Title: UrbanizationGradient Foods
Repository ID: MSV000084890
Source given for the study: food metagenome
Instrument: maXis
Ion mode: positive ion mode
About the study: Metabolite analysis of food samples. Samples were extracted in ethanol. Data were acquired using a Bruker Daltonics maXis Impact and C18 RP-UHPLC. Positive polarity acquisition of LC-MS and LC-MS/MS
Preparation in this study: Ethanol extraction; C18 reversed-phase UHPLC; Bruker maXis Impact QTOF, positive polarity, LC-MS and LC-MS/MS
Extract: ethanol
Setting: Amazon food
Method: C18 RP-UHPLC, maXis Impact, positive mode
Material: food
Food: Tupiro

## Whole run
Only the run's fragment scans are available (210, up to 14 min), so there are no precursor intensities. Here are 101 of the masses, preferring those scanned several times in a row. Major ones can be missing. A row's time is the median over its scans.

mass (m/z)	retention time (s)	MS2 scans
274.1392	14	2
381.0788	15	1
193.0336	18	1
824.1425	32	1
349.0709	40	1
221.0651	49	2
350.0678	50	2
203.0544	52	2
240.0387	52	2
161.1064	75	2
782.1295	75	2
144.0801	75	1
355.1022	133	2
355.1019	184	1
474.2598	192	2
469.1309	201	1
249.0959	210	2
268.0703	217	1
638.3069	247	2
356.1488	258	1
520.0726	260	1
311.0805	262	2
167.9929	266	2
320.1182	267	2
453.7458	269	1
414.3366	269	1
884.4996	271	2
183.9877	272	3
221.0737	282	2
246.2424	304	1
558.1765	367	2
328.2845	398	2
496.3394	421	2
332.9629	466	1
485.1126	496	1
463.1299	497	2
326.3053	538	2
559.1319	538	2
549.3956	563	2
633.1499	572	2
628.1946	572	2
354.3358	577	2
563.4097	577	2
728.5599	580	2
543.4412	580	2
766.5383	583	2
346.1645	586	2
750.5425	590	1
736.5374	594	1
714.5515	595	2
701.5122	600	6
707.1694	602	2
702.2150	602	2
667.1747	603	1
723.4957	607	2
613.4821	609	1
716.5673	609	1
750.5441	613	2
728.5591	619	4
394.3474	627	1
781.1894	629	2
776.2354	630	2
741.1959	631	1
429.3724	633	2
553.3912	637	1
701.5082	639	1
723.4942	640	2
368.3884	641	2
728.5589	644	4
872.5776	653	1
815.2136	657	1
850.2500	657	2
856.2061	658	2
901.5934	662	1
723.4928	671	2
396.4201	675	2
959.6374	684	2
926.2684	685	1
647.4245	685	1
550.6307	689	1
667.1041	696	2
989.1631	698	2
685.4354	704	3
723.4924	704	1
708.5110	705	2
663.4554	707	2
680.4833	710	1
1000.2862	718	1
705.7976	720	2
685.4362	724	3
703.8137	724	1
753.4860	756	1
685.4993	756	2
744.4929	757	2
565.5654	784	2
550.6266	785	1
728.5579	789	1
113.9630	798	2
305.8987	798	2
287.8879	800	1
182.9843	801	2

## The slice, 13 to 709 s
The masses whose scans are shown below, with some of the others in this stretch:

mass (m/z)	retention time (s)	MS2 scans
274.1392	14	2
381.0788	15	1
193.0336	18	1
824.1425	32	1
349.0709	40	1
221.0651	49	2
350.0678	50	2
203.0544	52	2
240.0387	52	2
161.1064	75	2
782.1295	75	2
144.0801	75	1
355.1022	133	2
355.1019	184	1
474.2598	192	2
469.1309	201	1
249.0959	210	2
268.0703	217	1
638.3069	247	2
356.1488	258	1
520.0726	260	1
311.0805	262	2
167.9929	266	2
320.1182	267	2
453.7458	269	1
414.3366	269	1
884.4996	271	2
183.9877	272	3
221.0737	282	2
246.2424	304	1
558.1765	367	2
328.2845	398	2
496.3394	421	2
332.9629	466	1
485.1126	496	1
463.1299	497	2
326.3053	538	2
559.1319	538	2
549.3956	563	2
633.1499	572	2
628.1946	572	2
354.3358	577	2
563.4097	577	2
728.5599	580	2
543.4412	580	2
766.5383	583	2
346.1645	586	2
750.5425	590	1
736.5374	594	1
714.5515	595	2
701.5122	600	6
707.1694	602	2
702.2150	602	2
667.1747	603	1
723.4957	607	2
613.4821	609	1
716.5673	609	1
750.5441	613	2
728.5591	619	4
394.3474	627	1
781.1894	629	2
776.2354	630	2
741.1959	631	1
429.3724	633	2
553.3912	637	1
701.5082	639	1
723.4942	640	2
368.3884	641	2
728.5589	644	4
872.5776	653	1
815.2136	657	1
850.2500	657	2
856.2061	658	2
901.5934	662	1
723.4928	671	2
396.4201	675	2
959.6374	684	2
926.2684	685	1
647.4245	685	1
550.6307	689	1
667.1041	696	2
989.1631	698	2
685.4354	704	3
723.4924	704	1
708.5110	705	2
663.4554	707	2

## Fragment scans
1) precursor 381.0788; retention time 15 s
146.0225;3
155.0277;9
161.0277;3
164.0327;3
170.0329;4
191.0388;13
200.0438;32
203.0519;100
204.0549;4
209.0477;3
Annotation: Ion formula probably C15H18NaO10+. A better scan would help confirm this.
Peak formulas, by exact mass:
  203.0519 C6H12NaO6+ loss of C9H6O4

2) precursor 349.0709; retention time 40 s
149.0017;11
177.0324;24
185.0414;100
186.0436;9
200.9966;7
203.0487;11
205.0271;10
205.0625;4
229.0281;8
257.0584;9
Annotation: Candidate ion formulas, none certain: C12H17N2O8S+, score 0.17.

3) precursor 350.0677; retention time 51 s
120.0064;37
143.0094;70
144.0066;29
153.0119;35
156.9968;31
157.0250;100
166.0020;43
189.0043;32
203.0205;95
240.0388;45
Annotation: Candidate ion formulas, none certain: C10H21ClNO8S+, score 0.19.

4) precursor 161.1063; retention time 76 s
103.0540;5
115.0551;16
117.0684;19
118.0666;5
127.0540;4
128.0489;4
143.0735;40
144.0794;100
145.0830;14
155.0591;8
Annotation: Likely Tryptamine, NCCc1c[nH]c2ccccc12 (C10H12N2, [M+H]+). Likely class: Indoles and derivatives.
Peak formulas, by exact mass:
  144.0794 C10H10N+ loss of NH3
  117.0684 C9H9+ loss of CH4N2
  115.0551 C9H7+ loss of CH6N2
  103.0540 C8H7+ loss of C2H6N2
Chance of each structure for C10H12N2 [M+H]+:
  Tryptamine, NCCc1c[nH]c2ccccc12 0.83
  not listed 0.17

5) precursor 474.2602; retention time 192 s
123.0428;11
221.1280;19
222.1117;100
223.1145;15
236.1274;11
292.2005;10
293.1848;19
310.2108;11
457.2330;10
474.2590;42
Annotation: C25H36N3O6+; most likely C25H35N3O6 as [M+H]+. No structure assigned. Likely class: Phenols.
Peak formulas, by exact mass:
  474.2590 C25H36N3O6+ precursor
  457.2330 C25H33N2O6+ loss of NH3
  310.2108 C16H28N3O3+ loss of C9H8O3
  293.1848 C16H25N2O3+ loss of C9H11NO3
  292.2005 C16H26N3O2+ loss of C9H10O4
  236.1274 C13H18NO3+
  222.1117 C12H16NO3+
  221.1280 C12H17N2O2+
  123.0428 C7H7O2+
Chance of each structure for C25H35N3O6 [M+H]+:
  Di-dihydrocaffeoyl spermidine, O=C(CCc1ccc(O)c(O)c1)NCCCCNCCCNC(=O)CCc1ccc(O)c(O)c1 0.25
  NCCCCN(CCCNC(=O)CCc1ccc(O)c(O)c1)C(=O)CCc1ccc(O)c(O)c1 0.20
  NCCCN(CCCCNC(=O)CCc1ccc(O)c(O)c1)C(=O)CCc1ccc(O)c(O)c1 0.17
  not listed 0.38

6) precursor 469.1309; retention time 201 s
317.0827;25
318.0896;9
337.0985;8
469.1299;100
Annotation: [M+Na]+ of C19H26O12; a weak lead is Gaultherin, COC(=O)c1ccccc1OC1OC(COC2OCC(O)C(O)C2O)C(O)C(O)C1O or something close to it.

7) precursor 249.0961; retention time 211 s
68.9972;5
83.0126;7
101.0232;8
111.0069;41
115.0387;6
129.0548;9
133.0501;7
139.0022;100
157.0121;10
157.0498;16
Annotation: C10H17O7+; most likely C10H16O7 as [M+H]+. No structure assigned. Some main peaks are unassigned, so the spectrum may be mixed.

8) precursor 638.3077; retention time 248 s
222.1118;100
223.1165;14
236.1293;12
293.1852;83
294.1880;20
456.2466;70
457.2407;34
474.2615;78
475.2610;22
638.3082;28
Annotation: Tentatively O=C(CCc1ccc(O)c(O)c1)NCCCCN(CCCNC(=O)CCc1ccc(O)c(O)c1)C(=O)CCc1ccc(O)c(O)c1 (C34H43N3O9, [M+H]+). Likely class: Phenols.
Peak formulas, by exact mass:
  638.3082 C34H44N3O9+ precursor
  457.2407 C23H37O9+ loss of C11H7N3
  456.2466 C25H34N3O5+ loss of C9H10O4
  293.1852 C16H25N2O3+
  222.1118 C12H16NO3+
Chance of each structure for C34H43N3O9 [M+H]+:
  O=C(CCc1ccc(O)c(O)c1)NCCCCN(CCCNC(=O)CCc1ccc(O)c(O)c1)C(=O)CCc1ccc(O)c(O)c1 0.59
  not listed 0.41

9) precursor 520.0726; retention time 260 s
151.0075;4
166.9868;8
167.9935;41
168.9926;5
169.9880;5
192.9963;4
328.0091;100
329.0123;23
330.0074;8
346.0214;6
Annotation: Candidate ion formulas, none certain: C14H24N3O14P2+, score 0.24.

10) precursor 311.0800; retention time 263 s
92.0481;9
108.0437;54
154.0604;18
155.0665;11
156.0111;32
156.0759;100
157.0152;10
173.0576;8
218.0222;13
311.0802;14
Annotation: Likely Sulfadimethoxine, COc1cc(NS(=O)(=O)c2ccc(N)cc2)nc(OC)n1 (C12H14N4O4S, [M+H]+). Likely class: Benzene and substituted derivatives.
Peak formulas, by exact mass:
  311.0802 C12H15N4O4S+ precursor
  218.0222 C6H8N3O4S+ (piece *S(=O)(=O)Nc1cc(OC)nc(OC)n1)
  156.0759 C6H10N3O2+ (piece *Nc1cc(OC)nc(OC)n1)
  156.0111 C6H6NO2S+ (piece *S(=O)(=O)c1ccc(N)cc1)
  154.0604 C6H8N3O2+ (piece *Nc1cc(OC)nc(OC)n1)
  108.0437 C6H6NO+
  92.0481 C6H6N+ (piece *c1ccc(N)cc1)
Chance of each structure for C12H14N4O4S [M+H]+:
  Sulfadimethoxine, COc1cc(NS(=O)(=O)c2ccc(N)cc2)nc(OC)n1 0.79
  sulphamoprine, COc1cc(OC)nc(NS(=O)(=O)c2ccc(N)cc2)n1 0.09
  Sulfadoxine, COc1ncnc(NS(=O)(=O)c2ccc(N)cc2)c1OC 0.05
  not listed 0.07

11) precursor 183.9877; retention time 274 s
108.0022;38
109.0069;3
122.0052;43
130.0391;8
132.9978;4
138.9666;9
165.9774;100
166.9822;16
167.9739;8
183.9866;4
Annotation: Tentatively 2-hydroxysulfanyl-1,3-benzothiazole, OSc1nc2ccccc2s1 (C7H5NOS2, [M+H]+).
Peak formulas, by exact mass:
  183.9866 C7H6NOS2+ precursor
  165.9774 C7H4NS2+ loss of H2O
  122.0052 C6H4NS+ loss of CH2OS
Chance of each structure for C7H5NOS2 [M+H]+:
  2-hydroxysulfanyl-1,3-benzothiazole, OSc1nc2ccccc2s1 0.60
  not listed 0.40

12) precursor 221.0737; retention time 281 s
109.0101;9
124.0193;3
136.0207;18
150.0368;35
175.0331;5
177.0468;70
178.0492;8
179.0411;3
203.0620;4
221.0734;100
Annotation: Putatively 2-(4-Morpholinyl)benzothiazole (C11H12N2OS, [M+H]+): c1ccc2sc(N3CCOCC3)nc2c1. Compound class: Benzothiazoles.
Peak formulas, by exact mass:
  221.0734 C11H13N2OS+ precursor
  203.0620 C11H11N2S+ loss of H2O
  177.0468 C9H9N2S+ loss of C2H4O
  175.0331 C9H7N2S+ loss of C2H6O
  150.0368 C8H8NS+ loss of C3H5NO
  136.0207 C7H6NS+ (piece *c1nc2ccccc2s1)

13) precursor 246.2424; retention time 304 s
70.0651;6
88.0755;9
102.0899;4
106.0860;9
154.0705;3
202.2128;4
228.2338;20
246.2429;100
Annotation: Ion formula C14H32NO2+; adduct and structure open.

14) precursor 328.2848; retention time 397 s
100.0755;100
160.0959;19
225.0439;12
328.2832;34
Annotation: Ion formula C19H38NO3+; adduct and structure open.
Peak formulas, by exact mass:
  328.2832 C19H38NO3+ precursor
  160.0959 C7H14NO3+ loss of C12H24
  100.0755 C5H10NO+

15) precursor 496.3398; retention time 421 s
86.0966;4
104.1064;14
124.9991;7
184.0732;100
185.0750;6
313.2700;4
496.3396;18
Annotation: Fragments are those of a lysophosphatidylcholine. Mass fits LPC 16:0, C24H50NO7P, as [M+H]+.
Peak formulas, by exact mass:
  496.3396 C24H51NO7P+ precursor
  313.2700 C19H37O3+ loss of C5H14NO4P
  184.0732 C5H15NO4P+
  124.9991 C2H6O4P+
  104.1064 C5H14NO+
  86.0966 C5H12N+

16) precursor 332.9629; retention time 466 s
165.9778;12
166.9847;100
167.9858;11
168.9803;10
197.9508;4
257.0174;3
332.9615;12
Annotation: Likely inorganic or metal-containing ion. A better scan would help confirm this.

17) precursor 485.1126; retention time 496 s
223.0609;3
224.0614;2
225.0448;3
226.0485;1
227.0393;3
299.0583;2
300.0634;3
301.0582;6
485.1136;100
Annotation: Likely siloxane background ion. A better scan would help confirm this.

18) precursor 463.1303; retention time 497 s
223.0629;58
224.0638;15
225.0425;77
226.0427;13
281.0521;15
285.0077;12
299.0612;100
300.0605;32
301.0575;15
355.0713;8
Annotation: No confident match or formula.

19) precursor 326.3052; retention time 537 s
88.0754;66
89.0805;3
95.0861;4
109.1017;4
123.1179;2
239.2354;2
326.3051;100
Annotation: Ion formula C20H40NO2+; adduct and structure open.
Peak formulas, by exact mass:
  326.3051 C20H40NO2+ precursor
  109.1017 C8H13+
  95.0861 C7H11+
  88.0754 C4H10NO+
Chance of each structure for C20H39NO2 [M+H]+:
  1-morpholin-4-ylhexadecan-1-one, CCCCCCCCCCCCCCCC(=O)N1CCOCC1 0.11
  not listed 0.89

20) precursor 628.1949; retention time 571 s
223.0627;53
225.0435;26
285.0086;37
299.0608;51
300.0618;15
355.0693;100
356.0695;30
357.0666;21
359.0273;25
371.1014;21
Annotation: Likely siloxane background ion.

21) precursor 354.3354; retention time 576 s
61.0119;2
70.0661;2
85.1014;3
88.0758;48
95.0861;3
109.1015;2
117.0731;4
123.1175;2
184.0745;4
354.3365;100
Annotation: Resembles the [M+H]+ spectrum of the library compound (CCCCCCCCCCCCCCCCCC(=O)NC(C)C(=O)O, m/z 356.3159); the precursor differs by +CH2 -O. (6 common, 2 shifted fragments) So [M+H]+ of C22H43NO2. The formula is firmer than the structure.
Peak formulas, by exact mass:
  354.3365 C22H44NO2+ precursor
  123.1175 C9H15+
  109.1015 C8H13+
  95.0861 C7H11+
  88.0758 C4H10NO+
  85.1014 C6H13+

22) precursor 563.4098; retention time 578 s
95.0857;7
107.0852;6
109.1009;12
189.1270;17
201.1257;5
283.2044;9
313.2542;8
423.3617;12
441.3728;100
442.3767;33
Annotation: Ion formula C37H55O4+; adduct and structure open.
Peak formulas, by exact mass:
  441.3728 C30H49O2+ loss of C7H6O2
  423.3617 C30H47O+ loss of C7H8O3
  283.2044 C20H27O+
  201.1257 C14H17O+
  189.1270 C13H17O+
  109.1009 C8H13+
  107.0852 C8H11+
  95.0857 C7H11+

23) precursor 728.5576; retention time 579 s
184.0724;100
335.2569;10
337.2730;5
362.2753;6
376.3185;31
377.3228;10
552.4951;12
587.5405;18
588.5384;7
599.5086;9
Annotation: Ion formula probably C41H79NO7P+. Likely class: Glycerophospholipids.
Peak formulas, by exact mass:
  587.5405 C39H71O3+ loss of C2H8NO4P
  552.4951 C34H66NO4+ loss of C7H13O3P
  376.3185 C24H42NO2+
  337.2730 C21H37O3+
  335.2569 C21H35O3+
  184.0724 C5H15NO4P+

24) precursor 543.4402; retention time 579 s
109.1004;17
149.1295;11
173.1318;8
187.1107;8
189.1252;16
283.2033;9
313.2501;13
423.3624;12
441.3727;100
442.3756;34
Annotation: Candidate ion formulas, none certain: C35H59O4+, score 0.71. Assuming C35H59O4+: fragment formulas: 441.3727 C30H49O2+, 423.3624 C30H47O+, 313.2501 C22H33O+, 283.2033 C20H27O+, 189.1252 C13H17O+, 187.1107 C13H15O+, 173.1318 C13H17+, 109.1004 C8H13+.

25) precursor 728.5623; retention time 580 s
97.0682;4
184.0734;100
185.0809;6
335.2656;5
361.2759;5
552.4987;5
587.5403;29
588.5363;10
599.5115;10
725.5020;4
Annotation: Neutral losses: C2H8NO4P to 587.5403. Candidate ion formulas, none certain: C41H78NO9+, score 0.18.

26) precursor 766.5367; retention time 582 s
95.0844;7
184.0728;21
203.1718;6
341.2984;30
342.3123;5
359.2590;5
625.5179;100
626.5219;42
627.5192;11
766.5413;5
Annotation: Ion formula C43H77NO8P+; adduct and structure open. Likely class: Glycerophospholipids.
Peak formulas, by exact mass:
  766.5413 C43H77NO8P+ precursor
  625.5179 C41H69O4+ loss of C2H8NO4P
  342.3123 C24H40N+
  184.0728 C5H15NO4P+
  95.0844 C7H11+

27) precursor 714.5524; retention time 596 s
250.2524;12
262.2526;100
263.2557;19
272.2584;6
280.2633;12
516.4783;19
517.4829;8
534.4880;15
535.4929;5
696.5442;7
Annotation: Tentatively the lipid HexCer 34:2;O3 (C40H75NO9, [M+H]+).
Peak formulas, by exact mass:
  696.5442 C40H74NO8+ loss of H2O
  534.4880 C34H64NO3+ loss of C6H12O6
  516.4783 C34H62NO2+ loss of C6H14O7
  280.2633 C18H34NO+
  272.2584 C16H34NO2+
  262.2526 C18H32N+
  250.2524 C17H32N+

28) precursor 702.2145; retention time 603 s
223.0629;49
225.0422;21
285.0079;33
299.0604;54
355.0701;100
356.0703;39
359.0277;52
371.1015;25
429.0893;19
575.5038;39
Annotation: Likely siloxane background ion.

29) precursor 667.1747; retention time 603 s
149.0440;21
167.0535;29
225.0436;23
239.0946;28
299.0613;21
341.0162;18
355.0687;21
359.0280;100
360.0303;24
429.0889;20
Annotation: Likely siloxane background ion.

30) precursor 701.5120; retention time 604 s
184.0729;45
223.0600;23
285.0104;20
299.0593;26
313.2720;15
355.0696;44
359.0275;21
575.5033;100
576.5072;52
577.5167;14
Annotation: Unassigned.

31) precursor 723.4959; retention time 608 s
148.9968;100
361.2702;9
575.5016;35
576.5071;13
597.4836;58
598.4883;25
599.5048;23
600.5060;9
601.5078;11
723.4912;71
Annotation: [M+Na]+ of C39H73O8P; a weak lead is CCCCCC=CCC=CCCCCCCCC(=O)OCC(COP(=O)(O)OCC)OC(=O)CCCCCCCCCCCCCCC or something close to it. Likely class: Glycerophospholipids.
Peak formulas, by exact mass:
  723.4912 C39H73NaO8P+ precursor
  148.9968 C2H7NaO4P+

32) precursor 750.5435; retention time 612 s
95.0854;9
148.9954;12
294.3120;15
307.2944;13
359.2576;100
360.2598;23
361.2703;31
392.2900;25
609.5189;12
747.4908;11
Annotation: Ion formula C43H77NO7P+; adduct and structure open. Likely class: Glycerophospholipids.
Peak formulas, by exact mass:
  361.2703 C23H37O3+
  359.2576 C23H35O3+
  294.3120 C20H40N+
  95.0854 C7H11+

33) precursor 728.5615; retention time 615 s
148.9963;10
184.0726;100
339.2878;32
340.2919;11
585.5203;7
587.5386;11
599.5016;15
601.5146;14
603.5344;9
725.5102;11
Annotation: Ion formula C41H79NO7P+; adduct and structure open. Likely class: Glycerophospholipids.
Peak formulas, by exact mass:
  603.5344 C39H71O4+ loss of C2H8NO3P
  601.5146 C39H69O4+
  599.5016 C39H67O4+
  587.5386 C39H71O3+ loss of C2H8NO4P
  585.5203 C39H69O3+
  339.2878 C21H39O3+
  184.0726 C5H15NO4P+

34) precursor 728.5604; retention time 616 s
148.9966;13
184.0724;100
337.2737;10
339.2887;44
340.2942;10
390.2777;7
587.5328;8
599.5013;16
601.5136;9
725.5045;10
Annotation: Ion formula C41H79NO7P+; adduct and structure open. Likely class: Glycerophospholipids.
Peak formulas, by exact mass:
  599.5013 C39H67O4+
  339.2887 C21H39O3+
  337.2737 C21H37O3+
  184.0724 C5H15NO4P+

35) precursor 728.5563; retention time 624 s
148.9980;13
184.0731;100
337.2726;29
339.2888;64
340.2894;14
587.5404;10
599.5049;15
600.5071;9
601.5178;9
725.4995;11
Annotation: Ion formula C41H79NO7P+; adduct and structure open. Likely class: Glycerophospholipids.
Peak formulas, by exact mass:
  601.5178 C39H69O4+
  600.5071 C35H71NO4P+ loss of C6H8O3
  599.5049 C39H67O4+
  587.5404 C39H71O3+ loss of C2H8NO4P
  339.2888 C21H39O3+
  337.2726 C21H37O3+
  184.0731 C5H15NO4P+
  148.9980 C4H6O4P+

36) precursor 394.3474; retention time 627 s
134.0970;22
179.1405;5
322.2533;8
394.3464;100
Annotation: Tentatively DODPA, CC(C)(C)CC(C)(C)c1ccc(Nc2ccc(C(C)(C)CC(C)(C)C)cc2)cc1 (C28H43N, [M+H]+). Likely class: Benzene and substituted derivatives.
Peak formulas, by exact mass:
  394.3464 C28H44N+ precursor
  322.2533 C23H32N+ loss of C5H12
  134.0970 C9H12N+
Chance of each structure for C28H43N [M+H]+:
  DODPA, CC(C)(C)CC(C)(C)c1ccc(Nc2ccc(C(C)(C)CC(C)(C)C)cc2)cc1 0.68
  CCC(C)CC(C)(C)c1ccc(Nc2ccc(C(C)(C)CC(C)(C)C)cc2)cc1 0.03
  not listed 0.29

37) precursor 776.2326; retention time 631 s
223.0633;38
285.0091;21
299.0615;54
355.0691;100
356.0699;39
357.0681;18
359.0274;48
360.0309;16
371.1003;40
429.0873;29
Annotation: Likely siloxane background ion.

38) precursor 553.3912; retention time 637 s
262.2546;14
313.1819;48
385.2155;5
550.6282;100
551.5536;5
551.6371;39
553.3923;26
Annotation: Ion formula C30H58NaO5S+; adduct and structure open. Another ion of the same compound would help confirm this. Some main peaks are unassigned, so the spectrum may be mixed.

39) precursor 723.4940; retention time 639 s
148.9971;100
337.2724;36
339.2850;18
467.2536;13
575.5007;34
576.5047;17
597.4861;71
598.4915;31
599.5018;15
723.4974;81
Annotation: [M+Na]+ of C39H73O8P; a weak lead is CCCCCC=CCC=CCCCCCCCC(=O)OCC(COP(=O)(O)OCC)OC(=O)CCCCCCCCCCCCCCC or something close to it. Likely class: Glycerophospholipids.
Peak formulas, by exact mass:
  723.4974 C39H73NaO8P+ precursor
  599.5018 C37H68NaO4+ loss of C2H5O4P
  467.2536 C23H41NaO6P+
  339.2850 C19H40NaO3+
  148.9971 C2H7NaO4P+

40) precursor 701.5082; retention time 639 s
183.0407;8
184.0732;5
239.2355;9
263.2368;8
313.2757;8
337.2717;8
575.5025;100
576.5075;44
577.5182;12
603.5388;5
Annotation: Elutes with scan 39, and the two masses fit one molecule, C39H73O8P, as [M+Na]+ there and [M+H]+ here. The ion is then C39H74O8P+.
Peak formulas, by exact mass:
  577.5182 C37H69O4+ loss of C2H5O4P
  575.5025 C37H67O4+ loss of C2H7O4P
  337.2717 C21H37O3+
  263.2368 C18H31O+
  239.2355 C16H31O+
  183.0407 C5H12O5P+

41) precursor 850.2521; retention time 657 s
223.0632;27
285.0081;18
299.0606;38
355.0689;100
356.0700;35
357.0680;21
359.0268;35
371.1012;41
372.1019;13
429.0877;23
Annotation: Likely siloxane background ion.

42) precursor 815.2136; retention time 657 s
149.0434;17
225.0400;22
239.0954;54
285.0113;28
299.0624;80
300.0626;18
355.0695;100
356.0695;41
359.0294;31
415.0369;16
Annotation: Likely siloxane background ion.

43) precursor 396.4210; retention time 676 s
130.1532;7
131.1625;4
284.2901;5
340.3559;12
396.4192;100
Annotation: Ion formula probably C26H54NO+. A better scan would help confirm this.

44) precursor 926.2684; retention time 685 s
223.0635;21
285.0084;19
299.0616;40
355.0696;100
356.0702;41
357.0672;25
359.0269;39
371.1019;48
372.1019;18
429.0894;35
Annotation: Likely siloxane background ion.

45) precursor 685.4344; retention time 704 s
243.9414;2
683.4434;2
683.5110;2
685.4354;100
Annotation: Ion formula C42H63NaO4P+; adduct and structure open. Another ion of the same compound would help confirm this.

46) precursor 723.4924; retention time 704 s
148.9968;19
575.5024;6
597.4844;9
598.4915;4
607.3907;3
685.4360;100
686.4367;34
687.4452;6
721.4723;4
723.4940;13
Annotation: Ion formula probably C39H73NaO8P+. Some main peaks are unassigned, so the spectrum may be mixed.

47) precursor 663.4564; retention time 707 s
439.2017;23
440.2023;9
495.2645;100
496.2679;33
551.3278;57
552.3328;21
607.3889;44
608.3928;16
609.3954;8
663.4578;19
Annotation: Tris(2,4-di-tert-butylphenyl)phosphate, C42H63O4P, [M+H]+, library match (level 2). SMILES CC(C)(C)c1ccc(OP(=O)(Oc2ccc(C(C)(C)C)cc2C(C)(C)C)Oc2ccc(C(C)(C)C)cc2C(C)(C)C)c(C(C)(C)C)c1. Compound class: Organic acids and derivatives > Organic phosphoric acids and derivatives.
Peak formulas, by exact mass:
  663.4578 C42H64O4P+ precursor
  607.3889 C38H56O4P+ loss of C4H8
  551.3278 C34H48O4P+ loss of C8H16
  495.2645 C30H40O4P+ loss of C12H24
  439.2017 C26H32O4P+

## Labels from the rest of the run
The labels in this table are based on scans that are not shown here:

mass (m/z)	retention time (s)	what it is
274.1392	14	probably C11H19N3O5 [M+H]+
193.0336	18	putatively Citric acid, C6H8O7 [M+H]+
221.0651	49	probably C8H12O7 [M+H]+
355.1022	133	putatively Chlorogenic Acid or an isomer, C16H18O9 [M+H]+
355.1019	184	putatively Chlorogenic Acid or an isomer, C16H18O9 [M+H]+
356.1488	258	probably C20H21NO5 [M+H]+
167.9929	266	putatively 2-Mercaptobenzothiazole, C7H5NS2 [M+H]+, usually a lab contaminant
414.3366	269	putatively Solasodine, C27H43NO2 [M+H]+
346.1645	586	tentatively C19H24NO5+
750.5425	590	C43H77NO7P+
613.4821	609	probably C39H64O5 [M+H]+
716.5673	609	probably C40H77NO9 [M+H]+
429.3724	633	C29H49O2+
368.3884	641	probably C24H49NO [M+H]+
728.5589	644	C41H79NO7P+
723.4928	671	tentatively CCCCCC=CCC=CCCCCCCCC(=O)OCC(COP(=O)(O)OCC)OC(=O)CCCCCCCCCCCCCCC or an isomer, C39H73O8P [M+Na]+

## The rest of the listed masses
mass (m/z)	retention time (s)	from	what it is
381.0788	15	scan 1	tentatively C15H18NaO10+
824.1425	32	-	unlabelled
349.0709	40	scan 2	unlabelled
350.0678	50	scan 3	unlabelled
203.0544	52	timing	probably [M+H-H2O]+ of the molecule that gives 221.0651 (C8H12O7)
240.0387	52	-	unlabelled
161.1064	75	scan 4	likely Tryptamine, C10H12N2 [M+H]+
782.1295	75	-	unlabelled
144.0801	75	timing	probably [M+H-NH3]+ of the molecule that gives 161.1064 (likely Tryptamine)
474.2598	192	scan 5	probably C25H35N3O6 [M+H]+
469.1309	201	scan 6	tentatively Gaultherin or an isomer, C19H26O12 [M+Na]+
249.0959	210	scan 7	probably C10H16O7 [M+H]+ (the spectrum may be mixed)
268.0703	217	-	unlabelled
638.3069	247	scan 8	tentatively O=C(CCc1ccc(O)c(O)c1)NCCCCN(CCCNC(=O)CCc1ccc(O)c(O)c1)C(=O)CCc1ccc(O)c(O)c1, C34H43N3O9 [M+H]+
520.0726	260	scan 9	unlabelled
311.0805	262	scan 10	likely Sulfadimethoxine, C12H14N4O4S [M+H]+, often an added standard
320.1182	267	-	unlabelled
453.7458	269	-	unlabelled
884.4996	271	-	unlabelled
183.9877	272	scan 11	tentatively 2-hydroxysulfanyl-1,3-benzothiazole, C7H5NOS2 [M+H]+, usually a lab contaminant
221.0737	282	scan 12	putatively 2-(4-Morpholinyl)benzothiazole, C11H12N2OS [M+H]+, usually a lab contaminant
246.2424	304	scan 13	C14H32NO2+
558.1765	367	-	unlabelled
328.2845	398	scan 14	C19H38NO3+
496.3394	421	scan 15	LPC 16:0, C24H50NO7P [M+H]+
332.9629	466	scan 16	probably an inorganic or metal-containing ion
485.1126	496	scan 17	probably a siloxane background ion
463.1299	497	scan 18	unlabelled
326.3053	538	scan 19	C20H40NO2+
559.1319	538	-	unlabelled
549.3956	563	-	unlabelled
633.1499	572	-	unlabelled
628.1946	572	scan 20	probably a siloxane background ion
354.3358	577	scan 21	probably C22H43NO2 [M+H]+
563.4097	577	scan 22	C37H55O4+
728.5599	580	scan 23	tentatively C41H79NO7P+
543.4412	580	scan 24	unlabelled
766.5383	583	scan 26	C43H77NO8P+
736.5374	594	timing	probably [M+Na]+ of the molecule that gives 714.5515 (tentatively HexCer 34:2;O3)
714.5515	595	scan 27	tentatively HexCer 34:2;O3, C40H75NO9 [M+H]+
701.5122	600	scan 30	unlabelled
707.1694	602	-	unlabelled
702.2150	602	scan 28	probably a siloxane background ion
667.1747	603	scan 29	probably a siloxane background ion
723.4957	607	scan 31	tentatively CCCCCC=CCC=CCCCCCCCC(=O)OCC(COP(=O)(O)OCC)OC(=O)CCCCCCCCCCCCCCC or an isomer, C39H73O8P [M+Na]+
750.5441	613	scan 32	C43H77NO7P+
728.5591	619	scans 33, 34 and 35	C41H79NO7P+
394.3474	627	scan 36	tentatively DODPA, C28H43N [M+H]+, usually a lab contaminant
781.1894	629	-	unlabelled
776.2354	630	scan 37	probably a siloxane background ion
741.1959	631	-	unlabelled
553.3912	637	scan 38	probably C30H58NaO5S+ (the spectrum may be mixed)
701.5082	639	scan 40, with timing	probably [M+H]+ of the molecule that gives 723.4942 (C39H73O8P)
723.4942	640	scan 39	tentatively CCCCCC=CCC=CCCCCCCCC(=O)OCC(COP(=O)(O)OCC)OC(=O)CCCCCCCCCCCCCCC or an isomer, C39H73O8P [M+Na]+
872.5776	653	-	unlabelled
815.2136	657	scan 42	probably a siloxane background ion
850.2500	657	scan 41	probably a siloxane background ion
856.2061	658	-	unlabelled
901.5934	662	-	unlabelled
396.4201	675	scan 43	tentatively C26H54NO+
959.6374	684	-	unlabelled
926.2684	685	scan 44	probably a siloxane background ion
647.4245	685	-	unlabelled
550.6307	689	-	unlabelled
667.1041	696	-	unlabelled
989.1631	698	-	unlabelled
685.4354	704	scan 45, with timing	probably [M+Na]+ of the molecule that gives 663.4554 (putatively Tris(2,4-di-tert-butylphenyl)phosphate), usually a lab contaminant
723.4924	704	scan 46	tentatively C39H73NaO8P+ (the spectrum may be mixed)
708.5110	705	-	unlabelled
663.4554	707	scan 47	putatively Tris(2,4-di-tert-butylphenyl)phosphate, C42H63O4P [M+H]+, usually a lab contaminant

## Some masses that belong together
- At 49 s, 2 masses probably come from one molecule, C8H12O7: 221.0651 [M+H]+ and 203.0544 [M+H-H2O]+.
- At 75 s, 2 masses probably come from one molecule, likely Tryptamine (C10H12N2): 161.1064 [M+H]+ and 144.0801 [M+H-NH3]+.
- At 595 s, 2 masses probably come from one molecule, tentatively HexCer 34:2;O3 (C40H75NO9): 714.5515 [M+H]+ and 736.5374 [M+Na]+.
- At 640 s, 2 masses probably come from one molecule, tentatively CCCCCC=CCC=CCCCCCCCC(=O)OCC(COP(=O)(O)OCC)OC(=O)CCCCCCCCCCCCCCC or an isomer (C39H73O8P): 723.4942 [M+Na]+ and 701.5082 [M+H]+.
- At 707 s, 2 masses probably come from one molecule, putatively Tris(2,4-di-tert-butylphenyl)phosphate (C42H63O4P), usually a lab contaminant: 663.4554 [M+H]+ and 685.4354 [M+Na]+.